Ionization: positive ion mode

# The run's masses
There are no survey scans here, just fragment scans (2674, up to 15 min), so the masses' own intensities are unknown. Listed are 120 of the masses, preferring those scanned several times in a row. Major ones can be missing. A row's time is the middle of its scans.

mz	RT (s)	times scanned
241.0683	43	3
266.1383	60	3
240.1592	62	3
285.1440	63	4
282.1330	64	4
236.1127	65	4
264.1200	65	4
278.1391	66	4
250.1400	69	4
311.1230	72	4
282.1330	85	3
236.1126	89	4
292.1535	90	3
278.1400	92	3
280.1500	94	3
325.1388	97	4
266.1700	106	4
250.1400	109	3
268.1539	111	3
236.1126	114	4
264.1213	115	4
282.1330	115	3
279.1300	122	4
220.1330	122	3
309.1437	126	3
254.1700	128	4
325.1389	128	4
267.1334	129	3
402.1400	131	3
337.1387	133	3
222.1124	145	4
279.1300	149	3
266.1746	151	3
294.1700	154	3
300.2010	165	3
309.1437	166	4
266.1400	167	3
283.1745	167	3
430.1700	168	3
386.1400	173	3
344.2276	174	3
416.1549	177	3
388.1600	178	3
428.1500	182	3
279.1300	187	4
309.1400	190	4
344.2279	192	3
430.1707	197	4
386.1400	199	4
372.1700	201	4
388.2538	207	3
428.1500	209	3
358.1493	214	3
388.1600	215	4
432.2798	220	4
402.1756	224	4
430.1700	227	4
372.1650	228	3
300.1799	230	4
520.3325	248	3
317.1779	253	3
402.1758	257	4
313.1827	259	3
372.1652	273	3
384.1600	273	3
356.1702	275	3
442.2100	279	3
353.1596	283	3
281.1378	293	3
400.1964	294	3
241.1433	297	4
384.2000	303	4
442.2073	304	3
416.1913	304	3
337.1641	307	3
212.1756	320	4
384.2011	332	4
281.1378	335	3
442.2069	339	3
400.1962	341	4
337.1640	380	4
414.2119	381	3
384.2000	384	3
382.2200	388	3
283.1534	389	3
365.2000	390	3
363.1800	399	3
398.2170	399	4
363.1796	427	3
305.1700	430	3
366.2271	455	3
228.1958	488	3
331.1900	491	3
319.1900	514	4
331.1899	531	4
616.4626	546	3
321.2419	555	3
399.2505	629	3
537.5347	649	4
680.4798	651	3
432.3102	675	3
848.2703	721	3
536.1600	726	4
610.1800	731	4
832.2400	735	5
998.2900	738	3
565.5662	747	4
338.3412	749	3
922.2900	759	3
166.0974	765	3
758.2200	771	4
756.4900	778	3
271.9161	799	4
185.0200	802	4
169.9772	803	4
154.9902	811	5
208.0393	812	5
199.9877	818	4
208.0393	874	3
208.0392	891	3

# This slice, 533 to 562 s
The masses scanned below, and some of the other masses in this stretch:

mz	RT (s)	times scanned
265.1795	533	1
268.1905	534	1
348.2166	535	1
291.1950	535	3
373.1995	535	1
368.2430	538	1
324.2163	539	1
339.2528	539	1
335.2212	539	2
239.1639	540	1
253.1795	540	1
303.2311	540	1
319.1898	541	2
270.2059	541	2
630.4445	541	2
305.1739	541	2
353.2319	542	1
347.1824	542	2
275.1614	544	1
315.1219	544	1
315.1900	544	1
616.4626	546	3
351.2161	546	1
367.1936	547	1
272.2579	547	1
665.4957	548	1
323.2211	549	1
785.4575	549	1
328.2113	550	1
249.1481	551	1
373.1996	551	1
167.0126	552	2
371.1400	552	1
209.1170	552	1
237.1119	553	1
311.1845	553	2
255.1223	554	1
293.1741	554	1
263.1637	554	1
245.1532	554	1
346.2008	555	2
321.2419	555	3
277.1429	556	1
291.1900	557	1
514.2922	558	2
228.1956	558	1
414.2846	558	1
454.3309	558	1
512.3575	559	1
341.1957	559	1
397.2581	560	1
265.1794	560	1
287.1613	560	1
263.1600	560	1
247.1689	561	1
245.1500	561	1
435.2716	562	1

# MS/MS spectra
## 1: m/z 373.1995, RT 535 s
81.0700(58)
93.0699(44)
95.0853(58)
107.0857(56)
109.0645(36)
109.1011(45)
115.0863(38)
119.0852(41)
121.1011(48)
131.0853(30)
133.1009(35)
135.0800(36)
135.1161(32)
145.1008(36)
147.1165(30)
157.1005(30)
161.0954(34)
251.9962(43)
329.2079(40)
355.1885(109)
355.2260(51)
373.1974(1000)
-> Losses from the precursor: H2O to 355.1885. Ranked ion formulas (unconfirmed): C22H29O5+, score 0.76; C15H34O8P+, score 0.17. If C22H29O5+: peaks explained: 355.1885 C22H27O4+, 161.0954 C11H13O+, 157.1005 C12H13+, 147.1165 C11H15+, 135.1161 C10H15+, 135.0800 C9H11O+, 131.0853 C10H11+, 119.0852 C9H11+, 109.1011 C8H13+, 109.0645 C7H9O+, 107.0857 C8H11+, 95.0853 C7H11+, 93.0699 C7H9+, 81.0700 C6H9+. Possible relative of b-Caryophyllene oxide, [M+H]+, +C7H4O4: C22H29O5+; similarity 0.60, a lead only.

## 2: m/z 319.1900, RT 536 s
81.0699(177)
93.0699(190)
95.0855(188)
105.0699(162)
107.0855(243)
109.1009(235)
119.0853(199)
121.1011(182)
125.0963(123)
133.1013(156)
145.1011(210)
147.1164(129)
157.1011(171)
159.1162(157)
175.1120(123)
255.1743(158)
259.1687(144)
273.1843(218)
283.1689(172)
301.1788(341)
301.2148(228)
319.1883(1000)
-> The ion is C19H27O4+. (p = 1.00).
Peak formulas, by exact mass:
- 319.1883: C19H27O4+ (precursor)
- 301.1788: C19H25O3+ (loss of H2O)
- 283.1689: C19H23O2+ (loss of 2 H2O)
- 273.1843: C18H25O2+ (loss of CH2O2)
- 259.1687: C17H23O2+ (loss of C2H4O2)
- 255.1743: C18H23O+ (loss of CH2O2 + H2O)
- 175.1120: C12H15O+ (loss of C7H12O3)
- 159.1162: C12H15+ (loss of C7H12O4)
- 157.1011: C12H13+ (loss of C7H14O4)
- 147.1164: C11H15+ (loss of C8H12O4)
- 125.0963: C8H13O+ (loss of C11H14O3)
- 119.0853: C9H11+
- 109.1009: C8H13+
- 107.0855: C8H11+
- 105.0699: C8H9+
- 95.0855: C7H11+
- 93.0699: C7H9+
- 81.0699: C6H9+

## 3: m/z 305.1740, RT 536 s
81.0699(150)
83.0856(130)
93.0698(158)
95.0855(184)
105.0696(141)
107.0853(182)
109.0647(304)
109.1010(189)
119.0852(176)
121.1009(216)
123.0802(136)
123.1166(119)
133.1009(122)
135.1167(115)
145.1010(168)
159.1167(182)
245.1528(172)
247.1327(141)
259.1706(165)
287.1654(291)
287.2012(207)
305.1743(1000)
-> The ion is C18H25O4+. (p = 1.00).
Peak formulas, by exact mass:
- 305.1743: C18H25O4+ (precursor)
- 247.1327: C15H19O3+ (loss of C3H6O)
- 245.1528: C16H21O2+ (loss of C2H4O2)
- 159.1167: C12H15+ (loss of C6H10O4)
- 135.1167: C10H15+ (loss of C8H10O4)
- 123.1166: C9H15+ (loss of C9H10O4)
- 123.0802: C8H11O+ (loss of C10H14O3)
- 119.0852: C9H11+ (loss of C9H14O4)
- 109.1010: C8H13+ (loss of C10H12O4)
- 109.0647: C7H9O+ (loss of C11H16O3)
- 107.0853: C8H11+ (loss of C10H14O4)
- 105.0696: C8H9+
- 95.0855: C7H11+
- 93.0698: C7H9+
- 83.0856: C6H11+
- 81.0699: C6H9+

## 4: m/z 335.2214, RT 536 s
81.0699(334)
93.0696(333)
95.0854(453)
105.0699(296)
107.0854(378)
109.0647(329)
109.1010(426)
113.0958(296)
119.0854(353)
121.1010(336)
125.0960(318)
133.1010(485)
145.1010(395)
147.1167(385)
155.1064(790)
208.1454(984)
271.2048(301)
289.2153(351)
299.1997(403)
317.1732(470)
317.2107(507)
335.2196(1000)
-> The ion is C20H31O4+. (p = 1.00).
Peak formulas, by exact mass:
- 335.2196: C20H31O4+ (precursor)
- 317.2107: C20H29O3+ (loss of H2O)
- 299.1997: C20H27O2+ (loss of 2 H2O)
- 289.2153: C19H29O2+ (loss of CH2O2)
- 271.2048: C19H27O+ (loss of CH2O2 + H2O)
- 208.1454: C13H20O2+•
- 155.1064: C9H15O2+ (loss of C11H16O2)
- 147.1167: C11H15+ (loss of C9H16O4)
- 125.0960: C8H13O+
- 119.0854: C9H11+
- 113.0958: C7H13O+
- 109.1010: C8H13+
- 109.0647: C7H9O+
- 107.0854: C8H11+
- 105.0699: C8H9+
- 95.0854: C7H11+
- 93.0696: C7H9+
- 81.0699: C6H9+

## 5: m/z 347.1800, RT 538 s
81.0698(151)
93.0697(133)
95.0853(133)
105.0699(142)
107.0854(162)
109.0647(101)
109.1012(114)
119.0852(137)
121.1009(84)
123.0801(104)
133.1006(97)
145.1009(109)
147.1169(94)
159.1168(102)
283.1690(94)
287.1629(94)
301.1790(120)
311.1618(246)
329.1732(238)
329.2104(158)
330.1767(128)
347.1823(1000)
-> Small ions: 159.1168 C12H15+, 147.1169 C11H15+, 123.0801 C8H11O+, 119.0852 C9H11+, 109.1012 C8H13+, 109.0647 C7H9O+, 107.0854 C8H11+, 105.0699 C8H9+, 95.0853 C7H11+, 93.0697 C7H9+, 81.0698 C6H9+.

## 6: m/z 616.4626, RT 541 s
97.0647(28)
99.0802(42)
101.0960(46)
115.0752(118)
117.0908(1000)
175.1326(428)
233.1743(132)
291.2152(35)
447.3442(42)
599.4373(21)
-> PPG (10), CC(O)COC(C)COC(C)COC(C)COC(C)COC(C)COC(C)COC(C)COC(C)COC(C)CO or a close isomer (C30H62O11, [M+NH4]+). (p = 0.95).
Candidates for C30H62O11 [M+NH4]+, with the chance of each:
- PPG (10), CC(O)COC(C)COC(C)COC(C)COC(C)COC(C)COC(C)COC(C)COC(C)COC(C)CO 48%
- CC(O)COC(C)COC(C)COC(C)COC(C)COCC(C)OCC(C)OCC(C)OCC(C)OCC(C)O 10%
- not listed 42%
Peak formulas, by exact mass:
- 233.1743: C12H25O4+
- 175.1326: C9H19O3+
- 117.0908: C6H13O2+
- 115.0752: C6H11O2+
- 101.0960: C6H13O+
- 99.0802: C6H11O+

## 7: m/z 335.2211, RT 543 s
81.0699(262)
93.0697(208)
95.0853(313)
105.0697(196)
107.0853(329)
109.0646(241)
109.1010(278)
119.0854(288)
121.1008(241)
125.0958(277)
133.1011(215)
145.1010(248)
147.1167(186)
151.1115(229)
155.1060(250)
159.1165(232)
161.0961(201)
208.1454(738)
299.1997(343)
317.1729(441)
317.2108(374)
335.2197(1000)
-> Ion C20H31O4+, likely [M+H]+ of C20H30O4; structure open. (p = 0.84).
Peak formulas, by exact mass:
- 335.2197: C20H31O4+ (precursor)
- 317.2108: C20H29O3+ (loss of H2O)
- 299.1997: C20H27O2+ (loss of 2 H2O)
- 208.1454: C13H20O2+•
- 161.0961: C11H13O+ (loss of C9H18O3)
- 159.1165: C12H15+ (loss of C8H16O4)
- 155.1060: C9H15O2+ (loss of C11H16O2)
- 151.1115: C10H15O+ (loss of C10H16O3)
- 147.1167: C11H15+ (loss of C9H16O4)
- 125.0958: C8H13O+
- 119.0854: C9H11+
- 109.1010: C8H13+
- 109.0646: C7H9O+
- 107.0853: C8H11+
- 105.0697: C8H9+
- 95.0853: C7H11+
- 93.0697: C7H9+
- 81.0699: C6H9+

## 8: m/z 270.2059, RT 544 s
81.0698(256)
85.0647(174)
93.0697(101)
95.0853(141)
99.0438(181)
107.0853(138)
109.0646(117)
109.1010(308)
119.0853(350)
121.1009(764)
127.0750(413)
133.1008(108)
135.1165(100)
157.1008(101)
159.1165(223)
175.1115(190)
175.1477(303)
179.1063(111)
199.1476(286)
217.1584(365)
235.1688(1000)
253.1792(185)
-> Ion C15H28NO3+, likely [M+NH4]+ of C15H24O3; structure open. (p = 0.98).
Peak formulas, by exact mass:
- 253.1792: C15H25O3+ (loss of NH3)
- 235.1688: C15H23O2+ (loss of H2O + NH3)
- 217.1584: C15H21O+ (loss of 2 H2O + NH3)
- 199.1476: C15H19+
- 175.1477: C13H19+
- 175.1115: C12H15O+
- 159.1165: C12H15+
- 157.1008: C12H13+
- 135.1165: C10H15+ (loss of C5H13NO3)
- 127.0750: C7H11O2+ (loss of C8H17NO)
- 119.0853: C9H11+
- 109.1010: C8H13+ (loss of C7H15NO3)
- 109.0646: C7H9O+ (loss of C8H19NO2)
- 107.0853: C8H11+ (loss of C7H17NO3)
- 99.0438: C5H7O2+ (loss of C10H21NO)
- 95.0853: C7H11+ (loss of C8H17NO3)
- 93.0697: C7H9+ (loss of C8H19NO3)
- 85.0647: C5H9O+ (loss of C10H19NO2)
- 81.0698: C6H9+ (loss of C9H19NO3)

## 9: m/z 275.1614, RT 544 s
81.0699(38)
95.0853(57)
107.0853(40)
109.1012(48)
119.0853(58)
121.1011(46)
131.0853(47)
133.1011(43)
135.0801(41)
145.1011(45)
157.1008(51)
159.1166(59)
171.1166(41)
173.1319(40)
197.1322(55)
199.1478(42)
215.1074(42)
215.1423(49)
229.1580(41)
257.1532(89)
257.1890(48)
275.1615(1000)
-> Comes out with scan 8, and the two masses fit one molecule, C15H24O3, as [M+NH4]+ there and [M+Na]+ here. So this ion is probably C15H24NaO3+.
Peak formulas, by exact mass:
- 275.1615: C15H24NaO3+ (precursor)
- 215.1423: C15H19O+
- 199.1478: C15H19+
- 197.1322: C15H17+
- 173.1319: C13H17+
- 171.1166: C13H15+
- 159.1166: C12H15+
- 157.1008: C12H13+
- 135.0801: C9H11O+ (loss of C6H13NaO2)
- 131.0853: C10H11+
- 119.0853: C9H11+ (loss of C6H13NaO3)
- 109.1012: C8H13+ (loss of C7H11NaO3)
- 107.0853: C8H11+ (loss of C7H13NaO3)
- 95.0853: C7H11+ (loss of C8H13NaO3)
- 81.0699: C6H9+ (loss of C9H15NaO3)

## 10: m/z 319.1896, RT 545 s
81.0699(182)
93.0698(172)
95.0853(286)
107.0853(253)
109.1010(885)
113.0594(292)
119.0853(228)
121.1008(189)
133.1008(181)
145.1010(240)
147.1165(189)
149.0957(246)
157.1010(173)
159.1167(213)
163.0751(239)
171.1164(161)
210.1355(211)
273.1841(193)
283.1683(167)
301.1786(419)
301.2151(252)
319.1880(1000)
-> The ion is C19H27O4+. (p = 1.00).
Peak formulas, by exact mass:
- 319.1880: C19H27O4+ (precursor)
- 301.1786: C19H25O3+ (loss of H2O)
- 283.1683: C19H23O2+ (loss of 2 H2O)
- 273.1841: C18H25O2+ (loss of CH2O2)
- 171.1164: C13H15+ (loss of C6H12O4)
- 163.0751: C10H11O2+ (loss of C9H16O2)
- 159.1167: C12H15+ (loss of C7H12O4)
- 157.1010: C12H13+ (loss of C7H14O4)
- 149.0957: C10H13O+ (loss of C9H14O3)
- 147.1165: C11H15+ (loss of C8H12O4)
- 119.0853: C9H11+
- 113.0594: C6H9O2+
- 109.1010: C8H13+
- 107.0853: C8H11+
- 95.0853: C7H11+
- 93.0698: C7H9+
- 81.0699: C6H9+

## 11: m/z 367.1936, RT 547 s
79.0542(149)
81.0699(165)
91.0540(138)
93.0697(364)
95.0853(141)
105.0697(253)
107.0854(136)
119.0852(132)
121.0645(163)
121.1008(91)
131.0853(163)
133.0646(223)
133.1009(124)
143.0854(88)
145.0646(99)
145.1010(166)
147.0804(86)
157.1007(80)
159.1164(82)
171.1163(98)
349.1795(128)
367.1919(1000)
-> Ranked ion formulas (unconfirmed): C20H31O4S+, score 0.89. If C20H31O4S+: assigned product ions: 171.1163 C13H15+, 159.1164 C12H15+, 157.1007 C12H13+, 147.0804 C10H11O+, 145.0646 C10H9O+, 143.0854 C11H11+, 133.0646 C9H9O+, 131.0853 C10H11+, 121.0645 C8H9O+, 119.0852 C9H11+, 107.0854 C8H11+, 105.0697 C8H9+, 95.0853 C7H11+, 93.0697 C7H9+, 91.0540 C7H7+, 81.0699 C6H9+, 79.0542 C6H7+.

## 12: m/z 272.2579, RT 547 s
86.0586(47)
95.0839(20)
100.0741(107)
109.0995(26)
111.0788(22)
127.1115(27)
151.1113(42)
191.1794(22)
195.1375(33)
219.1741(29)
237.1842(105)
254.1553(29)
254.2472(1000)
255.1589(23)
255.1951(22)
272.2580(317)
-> Ion formula probably C16H34NO2+. A better scan would help confirm this. (p = 0.78).
Peak formulas, by exact mass:
- 272.2580: C16H34NO2+ (precursor)
- 254.2472: C16H32NO+ (loss of H2O)

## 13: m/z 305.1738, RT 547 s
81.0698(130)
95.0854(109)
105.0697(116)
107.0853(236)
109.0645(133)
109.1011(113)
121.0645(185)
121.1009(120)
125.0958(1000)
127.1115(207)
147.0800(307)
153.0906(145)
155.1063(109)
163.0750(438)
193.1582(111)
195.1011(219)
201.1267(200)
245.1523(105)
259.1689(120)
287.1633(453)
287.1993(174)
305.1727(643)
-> The ion is C18H25O4+. (p = 1.00).
Peak formulas, by exact mass:
- 305.1727: C18H25O4+ (precursor)
- 287.1633: C18H23O3+ (loss of H2O)
- 259.1689: C17H23O2+ (loss of CH2O2)
- 245.1523: C16H21O2+ (loss of C2H4O2)
- 201.1267: C14H17O+ (loss of C4H8O3)
- 195.1011: C11H15O3+ (loss of C7H10O)
- 193.1582: C13H21O+ (loss of C5H4O3)
- 163.0750: C10H11O2+ (loss of C8H14O2)
- 155.1063: C9H15O2+ (loss of C9H10O2)
- 153.0906: C9H13O2+ (loss of C9H12O2)
- 147.0800: C10H11O+ (loss of C8H14O3)
- 127.1115: C8H15O+ (loss of C10H10O3)
- 125.0958: C8H13O+ (loss of C10H12O3)
- 121.0645: C8H9O+ (loss of C10H16O3)
- 109.1011: C8H13+ (loss of C10H12O4)
- 109.0645: C7H9O+ (loss of C11H16O3)
- 107.0853: C8H11+ (loss of C10H14O4)
- 105.0697: C8H9+
- 95.0854: C7H11+
- 81.0698: C6H9+

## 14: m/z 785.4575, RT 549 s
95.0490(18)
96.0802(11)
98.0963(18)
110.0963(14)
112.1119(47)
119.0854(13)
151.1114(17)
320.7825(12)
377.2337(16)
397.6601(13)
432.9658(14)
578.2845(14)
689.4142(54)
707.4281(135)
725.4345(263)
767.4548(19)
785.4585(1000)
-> Losses from the precursor: C2H4O2 to 725.4345. Small ions: 151.1114 C10H15O+, 112.1119 C7H14N+, 110.0963 C7H12N+, 98.0963 C6H12N+, 95.0490 C6H7O+.

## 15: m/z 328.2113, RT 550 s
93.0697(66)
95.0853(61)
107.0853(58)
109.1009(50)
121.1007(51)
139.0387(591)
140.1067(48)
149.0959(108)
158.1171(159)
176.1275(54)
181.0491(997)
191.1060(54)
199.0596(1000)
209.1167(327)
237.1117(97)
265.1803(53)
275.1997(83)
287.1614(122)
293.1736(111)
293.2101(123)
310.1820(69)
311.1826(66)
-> Ion C17H30NO5+, likely [M+NH4]+ of C17H26O5; structure open. (p = 0.84).
Peak formulas, by exact mass:
- 293.1736: C17H25O4+ (loss of H2O + NH3)
- 265.1803: C16H25O3+ (loss of CH5NO2)
- 209.1167: C12H17O3+ (loss of C5H13NO2)
- 199.0596: C9H11O5+ (loss of C8H19N)
- 176.1275: C8H18NO3+ (loss of C9H12O2)
- 158.1171: C8H16NO2+ (loss of C9H14O3)
- 149.0959: C10H13O+ (loss of C7H17NO4)
- 139.0387: C7H7O3+ (loss of C10H23NO2)
- 109.1009: C8H13+
- 107.0853: C8H11+
- 95.0853: C7H11+
- 93.0697: C7H9+

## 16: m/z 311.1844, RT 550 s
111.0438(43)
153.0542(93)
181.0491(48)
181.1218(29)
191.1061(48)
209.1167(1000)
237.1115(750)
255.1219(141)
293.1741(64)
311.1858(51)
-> Comes out with scan 15, and together they fit one molecule, C17H26O5, as [M+NH4]+ there and [M+H]+ here. The ion is then C17H27O5+.
Peak formulas, by exact mass:
- 311.1858: C17H27O5+ (precursor)
- 293.1741: C17H25O4+ (loss of H2O)
- 255.1219: C13H19O5+ (loss of C4H8)
- 237.1115: C13H17O4+ (loss of C4H10O)
- 209.1167: C12H17O3+ (loss of C5H10O2)
- 191.1061: C12H15O2+ (loss of C5H12O3)
- 181.0491: C9H9O4+ (loss of C8H18O)
- 153.0542: C8H9O3+ (loss of C9H18O2)
- 111.0438: C6H7O2+

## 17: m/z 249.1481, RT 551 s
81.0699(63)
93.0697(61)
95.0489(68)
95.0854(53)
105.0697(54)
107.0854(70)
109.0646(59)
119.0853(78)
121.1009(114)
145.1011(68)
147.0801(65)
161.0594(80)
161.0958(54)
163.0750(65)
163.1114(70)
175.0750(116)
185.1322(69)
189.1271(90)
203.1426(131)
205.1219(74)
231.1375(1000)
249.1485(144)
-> Ion C15H21O3+, likely [M+H]+ of C15H20O3; structure open. (p = 0.79).
Peak formulas, by exact mass:
- 249.1485: C15H21O3+ (precursor)
- 231.1375: C15H19O2+ (loss of H2O)
- 205.1219: C13H17O2+ (loss of C2H4O)
- 203.1426: C14H19O+ (loss of CH2O2)
- 189.1271: C13H17O+ (loss of C2H4O2)
- 185.1322: C14H17+ (loss of CH2O2 + H2O)
- 175.0750: C11H11O2+ (loss of C4H10O)
- 163.1114: C11H15O+ (loss of C4H6O2)
- 163.0750: C10H11O2+ (loss of C5H10O)
- 161.0958: C11H13O+ (loss of C4H8O2)
- 161.0594: C10H9O2+ (loss of C5H12O)
- 147.0801: C10H11O+ (loss of C5H10O2)
- 119.0853: C9H11+ (loss of C6H10O3)
- 109.0646: C7H9O+ (loss of C8H12O2)
- 107.0854: C8H11+ (loss of C7H10O3)
- 105.0697: C8H9+ (loss of C7H12O3)
- 95.0854: C7H11+ (loss of C8H10O3)
- 95.0489: C6H7O+ (loss of C9H14O2)
- 93.0697: C7H9+ (loss of C8H12O3)
- 81.0699: C6H9+ (loss of C9H12O3)

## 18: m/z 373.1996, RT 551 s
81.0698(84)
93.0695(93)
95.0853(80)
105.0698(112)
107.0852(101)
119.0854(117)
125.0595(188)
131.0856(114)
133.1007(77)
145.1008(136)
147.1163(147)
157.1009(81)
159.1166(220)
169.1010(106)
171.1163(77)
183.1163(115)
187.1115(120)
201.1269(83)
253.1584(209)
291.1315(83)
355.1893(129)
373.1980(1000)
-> The ion is C22H29O5+. (p = 1.00).
Peak formulas, by exact mass:
- 373.1980: C22H29O5+ (precursor)
- 355.1893: C22H27O4+ (loss of H2O)
- 253.1584: C18H21O+ (loss of C4H8O4)
- 201.1269: C14H17O+ (loss of C8H12O4)
- 187.1115: C13H15O+ (loss of C9H14O4)
- 183.1163: C14H15+ (loss of C8H14O5)
- 171.1163: C13H15+
- 169.1010: C13H13+
- 159.1166: C12H15+
- 157.1009: C12H13+
- 147.1163: C11H15+
- 131.0856: C10H11+
- 125.0595: C7H9O2+
- 119.0854: C9H11+
- 107.0852: C8H11+
- 105.0698: C8H9+
- 95.0853: C7H11+
- 93.0695: C7H9+
- 81.0698: C6H9+

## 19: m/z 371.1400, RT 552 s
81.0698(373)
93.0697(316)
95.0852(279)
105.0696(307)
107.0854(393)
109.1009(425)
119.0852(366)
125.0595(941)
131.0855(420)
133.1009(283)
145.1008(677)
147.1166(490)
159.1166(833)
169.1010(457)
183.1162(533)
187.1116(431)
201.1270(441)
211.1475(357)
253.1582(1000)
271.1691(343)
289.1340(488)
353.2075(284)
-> Small ions: 169.1010 C13H13+, 159.1166 C12H15+, 147.1166 C11H15+, 131.0855 C10H11+, 125.0595 C7H9O2+, 119.0852 C9H11+, 109.1009 C8H13+, 107.0854 C8H11+, 105.0696 C8H9+, 95.0852 C7H11+, 93.0697 C7H9+, 81.0698 C6H9+. Ranked ion formulas (unconfirmed): C22H24ClO3+, score 0.17.

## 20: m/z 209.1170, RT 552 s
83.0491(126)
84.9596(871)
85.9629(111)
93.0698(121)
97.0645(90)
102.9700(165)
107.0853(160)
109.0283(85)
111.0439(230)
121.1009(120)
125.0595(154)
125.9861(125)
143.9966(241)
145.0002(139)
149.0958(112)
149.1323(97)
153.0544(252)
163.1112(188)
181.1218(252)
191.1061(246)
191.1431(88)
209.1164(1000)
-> The ion is C12H17O3+. (p = 0.99).
Peak formulas, by exact mass:
- 209.1164: C12H17O3+ (precursor)
- 191.1061: C12H15O2+ (loss of H2O)
- 181.1218: C11H17O2+ (loss of CO)
- 163.1112: C11H15O+ (loss of CH2O2)
- 153.0544: C8H9O3+ (loss of C4H8)
- 149.0958: C10H13O+ (loss of C2H4O2)
- 125.0595: C7H9O2+ (loss of C5H8O)
- 111.0439: C6H7O2+ (loss of C6H10O)
- 109.0283: C6H5O2+ (loss of C6H12O)
- 107.0853: C8H11+ (loss of C4H6O3)
- 97.0645: C6H9O+ (loss of C6H8O2)
- 93.0698: C7H9+ (loss of C5H8O3)
- 83.0491: C5H7O+ (loss of C7H10O2)

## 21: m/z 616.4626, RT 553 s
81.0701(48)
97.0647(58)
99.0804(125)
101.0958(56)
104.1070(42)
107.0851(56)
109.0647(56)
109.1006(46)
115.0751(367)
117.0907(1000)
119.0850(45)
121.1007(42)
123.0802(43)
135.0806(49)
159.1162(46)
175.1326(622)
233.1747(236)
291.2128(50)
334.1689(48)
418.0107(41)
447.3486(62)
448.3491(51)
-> PPG (10), CC(O)COC(C)COC(C)COC(C)COC(C)COC(C)COC(C)COC(C)COC(C)COC(C)CO or a close isomer (C30H62O11, [M+NH4]+). (p = 0.91). Class: Organooxygen compounds.
Candidates for C30H62O11 [M+NH4]+, with the chance of each:
- PPG (10), CC(O)COC(C)COC(C)COC(C)COC(C)COC(C)COC(C)COC(C)COC(C)COC(C)CO 46%
- CC(O)COC(C)COC(C)COC(C)COC(C)COCC(C)OCC(C)OCC(C)OCC(C)OCC(C)O 10%
- not listed 44%
Peak formulas, by exact mass:
- 233.1747: C12H25O4+
- 175.1326: C9H19O3+
- 159.1162: C12H15+
- 135.0806: C9H11O+
- 123.0802: C8H11O+
- 119.0850: C9H11+
- 117.0907: C6H13O2+
- 115.0751: C6H11O2+
- 109.1006: C8H13+
- 109.0647: C7H9O+
- 107.0851: C8H11+
- 101.0958: C6H13O+
- 99.0804: C6H11O+
- 97.0647: C6H9O+
- 81.0701: C6H9+

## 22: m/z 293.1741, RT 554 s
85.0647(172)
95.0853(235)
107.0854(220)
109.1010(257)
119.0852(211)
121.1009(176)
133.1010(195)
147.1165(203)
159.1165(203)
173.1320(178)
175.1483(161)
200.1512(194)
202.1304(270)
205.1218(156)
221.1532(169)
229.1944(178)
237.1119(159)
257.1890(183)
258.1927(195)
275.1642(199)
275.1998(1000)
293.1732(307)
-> Ion formula probably C17H25O4+. (p = 0.52).
Peak formulas, by exact mass:
- 293.1732: C17H25O4+ (precursor)
- 275.1642: C17H23O3+ (loss of H2O)
- 237.1119: C13H17O4+ (loss of C4H8)
- 221.1532: C14H21O2+ (loss of C3H4O2)
- 205.1218: C13H17O2+ (loss of C4H8O2)
- 175.1483: C13H19+ (loss of C4H6O4)
- 173.1320: C13H17+ (loss of C4H8O4)
- 159.1165: C12H15+ (loss of C5H10O4)
- 147.1165: C11H15+ (loss of C6H10O4)
- 119.0852: C9H11+ (loss of C8H14O4)
- 109.1010: C8H13+ (loss of C9H12O4)
- 107.0854: C8H11+ (loss of C9H14O4)
- 95.0853: C7H11+ (loss of C10H14O4)
- 85.0647: C5H9O+

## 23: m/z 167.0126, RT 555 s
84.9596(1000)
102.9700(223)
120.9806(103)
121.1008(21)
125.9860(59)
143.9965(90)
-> Reads as inorganic or metal-containing ion. (p = 0.80)

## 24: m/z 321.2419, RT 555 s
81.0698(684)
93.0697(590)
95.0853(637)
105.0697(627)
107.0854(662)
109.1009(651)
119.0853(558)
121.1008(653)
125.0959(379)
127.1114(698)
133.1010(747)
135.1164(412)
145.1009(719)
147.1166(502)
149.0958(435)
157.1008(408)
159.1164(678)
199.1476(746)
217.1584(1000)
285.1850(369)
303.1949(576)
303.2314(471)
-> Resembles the [M+H]+ spectrum of Androsterone (CC12CCC3C(CCC4CC(O)CCC43C)C1CCC2=O, m/z 291.2319); the precursor differs by +CH2O. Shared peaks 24, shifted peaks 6. So [M+H]+ of C20H32O3. Treat the relationship as a lead only.
Peak formulas, by exact mass:
- 217.1584: C15H21O+ (loss of C5H12O2)
- 159.1164: C12H15+ (loss of C8H18O3)
- 157.1008: C12H13+
- 149.0958: C10H13O+ (loss of C10H20O2)
- 147.1166: C11H15+ (loss of C9H18O3)
- 135.1164: C10H15+ (loss of C10H18O3)
- 127.1114: C8H15O+ (loss of C12H18O2)
- 125.0959: C8H13O+ (loss of C12H20O2)
- 119.0853: C9H11+
- 109.1009: C8H13+
- 107.0854: C8H11+
- 105.0697: C8H9+
- 95.0853: C7H11+
- 93.0697: C7H9+
- 81.0698: C6H9+

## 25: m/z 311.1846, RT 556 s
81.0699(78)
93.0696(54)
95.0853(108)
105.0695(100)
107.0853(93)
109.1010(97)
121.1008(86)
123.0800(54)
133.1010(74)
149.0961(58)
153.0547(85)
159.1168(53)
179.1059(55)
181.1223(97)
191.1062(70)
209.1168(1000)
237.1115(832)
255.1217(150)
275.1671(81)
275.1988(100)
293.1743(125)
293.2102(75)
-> Comes out with scan 15, and the two masses fit one molecule, C17H26O5, as [M+NH4]+ there and [M+H]+ here. That would make the ion C17H27O5+.
Peak formulas, by exact mass:
- 293.1743: C17H25O4+ (loss of H2O)
- 255.1217: C13H19O5+ (loss of C4H8)
- 237.1115: C13H17O4+ (loss of C4H10O)
- 209.1168: C12H17O3+ (loss of C5H10O2)
- 191.1062: C12H15O2+ (loss of C5H12O3)
- 181.1223: C11H17O2+ (loss of C6H10O3)
- 179.1059: C11H15O2+ (loss of C6H12O3)
- 159.1168: C12H15+ (loss of C5H12O5)
- 153.0547: C8H9O3+ (loss of C9H18O2)
- 149.0961: C10H13O+ (loss of C7H14O4)
- 123.0800: C8H11O+ (loss of C9H16O4)
- 109.1010: C8H13+
- 107.0853: C8H11+
- 105.0695: C8H9+
- 95.0853: C7H11+
- 93.0696: C7H9+
- 81.0699: C6H9+

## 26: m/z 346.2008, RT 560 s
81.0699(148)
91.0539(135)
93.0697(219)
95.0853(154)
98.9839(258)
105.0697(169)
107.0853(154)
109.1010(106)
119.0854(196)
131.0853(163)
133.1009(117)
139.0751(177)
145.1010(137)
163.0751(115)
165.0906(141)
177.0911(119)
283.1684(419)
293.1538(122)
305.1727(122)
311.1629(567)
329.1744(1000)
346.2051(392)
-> The ion is C20H28NO4+. (p = 1.00).
Peak formulas, by exact mass:
- 329.1744: C20H25O4+ (loss of NH3)
- 311.1629: C20H23O3+ (loss of H2O + NH3)
- 293.1538: C20H21O2+ (loss of 2 H2O + NH3)
- 283.1684: C19H23O2+ (loss of CH5NO2)
- 177.0911: C11H13O2+ (loss of C9H15NO2)
- 165.0906: C10H13O2+ (loss of C10H15NO2)
- 163.0751: C10H11O2+ (loss of C10H17NO2)
- 139.0751: C8H11O2+
- 131.0853: C10H11+
- 119.0854: C9H11+
- 109.1010: C8H13+
- 107.0853: C8H11+
- 105.0697: C8H9+
- 95.0853: C7H11+
- 93.0697: C7H9+
- 91.0539: C7H7+
- 81.0699: C6H9+

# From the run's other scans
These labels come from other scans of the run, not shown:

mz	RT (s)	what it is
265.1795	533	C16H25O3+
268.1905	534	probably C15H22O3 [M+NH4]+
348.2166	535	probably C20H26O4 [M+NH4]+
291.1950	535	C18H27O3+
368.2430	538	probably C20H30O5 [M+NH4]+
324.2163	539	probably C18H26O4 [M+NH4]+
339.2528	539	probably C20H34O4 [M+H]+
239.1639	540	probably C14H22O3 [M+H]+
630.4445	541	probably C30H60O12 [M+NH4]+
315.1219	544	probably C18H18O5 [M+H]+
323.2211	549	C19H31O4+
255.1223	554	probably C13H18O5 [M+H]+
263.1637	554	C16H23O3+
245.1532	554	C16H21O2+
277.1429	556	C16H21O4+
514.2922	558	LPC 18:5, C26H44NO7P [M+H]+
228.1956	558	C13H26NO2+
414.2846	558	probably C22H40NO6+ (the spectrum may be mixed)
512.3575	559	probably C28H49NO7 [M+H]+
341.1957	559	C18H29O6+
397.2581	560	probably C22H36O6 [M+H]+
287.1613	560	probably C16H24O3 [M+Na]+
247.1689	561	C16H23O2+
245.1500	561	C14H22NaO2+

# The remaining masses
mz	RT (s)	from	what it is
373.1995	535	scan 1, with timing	probably [M+Na]+ of the molecule that gives 368.2430 (C20H30O5)
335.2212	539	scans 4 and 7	probably C20H30O4 [M+H]+
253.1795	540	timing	probably [M+H]+ of the molecule that gives 270.2059 (C15H24O3)
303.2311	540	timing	probably [M+H-2H2O]+ of the molecule that gives 339.2528 (C20H34O4)
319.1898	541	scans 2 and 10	C19H27O4+
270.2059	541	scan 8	probably C15H24O3 [M+NH4]+
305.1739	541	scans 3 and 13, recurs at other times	C18H25O4+ (perhaps background, or a peak's tail)
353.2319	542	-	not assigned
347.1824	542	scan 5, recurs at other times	not assigned (perhaps background, or a peak's tail)
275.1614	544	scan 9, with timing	probably [M+Na]+ of the molecule that gives 270.2059 (C15H24O3)
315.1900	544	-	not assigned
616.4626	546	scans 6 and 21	PPG (10) or an isomer, C30H62O11 [M+NH4]+, usually a lab contaminant
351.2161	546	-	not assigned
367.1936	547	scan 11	not assigned
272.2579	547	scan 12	tentatively C16H34NO2+
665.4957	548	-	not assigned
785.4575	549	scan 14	not assigned
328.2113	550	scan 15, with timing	probably [M+NH4]+ of the molecule that gives 311.1845 (C17H26O5)
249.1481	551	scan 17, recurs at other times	probably C15H20O3 [M+H]+ (perhaps background, or a peak's tail)
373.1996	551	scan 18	C22H29O5+
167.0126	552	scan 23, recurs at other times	probably an inorganic or metal-containing ion (perhaps background, or a peak's tail)
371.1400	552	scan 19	not assigned
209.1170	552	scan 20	C12H17O3+
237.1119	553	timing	probably [M+H-H2O]+ of the molecule that gives 255.1223 (C13H18O5)
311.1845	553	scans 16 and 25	probably C17H26O5 [M+H]+
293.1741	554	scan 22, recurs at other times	tentatively C17H25O4+ (perhaps background, or a peak's tail)
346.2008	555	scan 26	C20H28NO4+
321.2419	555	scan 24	probably C20H32O3 [M+H]+
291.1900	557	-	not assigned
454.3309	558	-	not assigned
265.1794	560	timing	probably [M+H]+ of the molecule that gives 287.1613 (C16H24O3)
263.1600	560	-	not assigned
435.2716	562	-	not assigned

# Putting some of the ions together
- At 538 s, 2 masses probably come from one molecule, C20H30O5: 368.2430 [M+NH4]+ and 373.1995 [M+Na]+.
- At 539 s, 2 masses probably come from one molecule, C20H34O4: 339.2528 [M+H]+ and 303.2311 [M+H-2H2O]+.
- At 541 s, 3 masses probably come from one molecule, C15H24O3: 270.2059 [M+NH4]+, 253.1795 [M+H]+ and 275.1614 [M+Na]+.
- At 553 s, 2 masses probably come from one molecule, C17H26O5: 311.1845 [M+H]+ and 328.2113 [M+NH4]+.
- At 554 s, 2 masses probably come from one molecule, C13H18O5: 255.1223 [M+H]+ and 237.1119 [M+H-H2O]+.
- At 560 s, 2 masses probably come from one molecule, C16H24O3: 287.1613 [M+Na]+ and 265.1794 [M+H]+.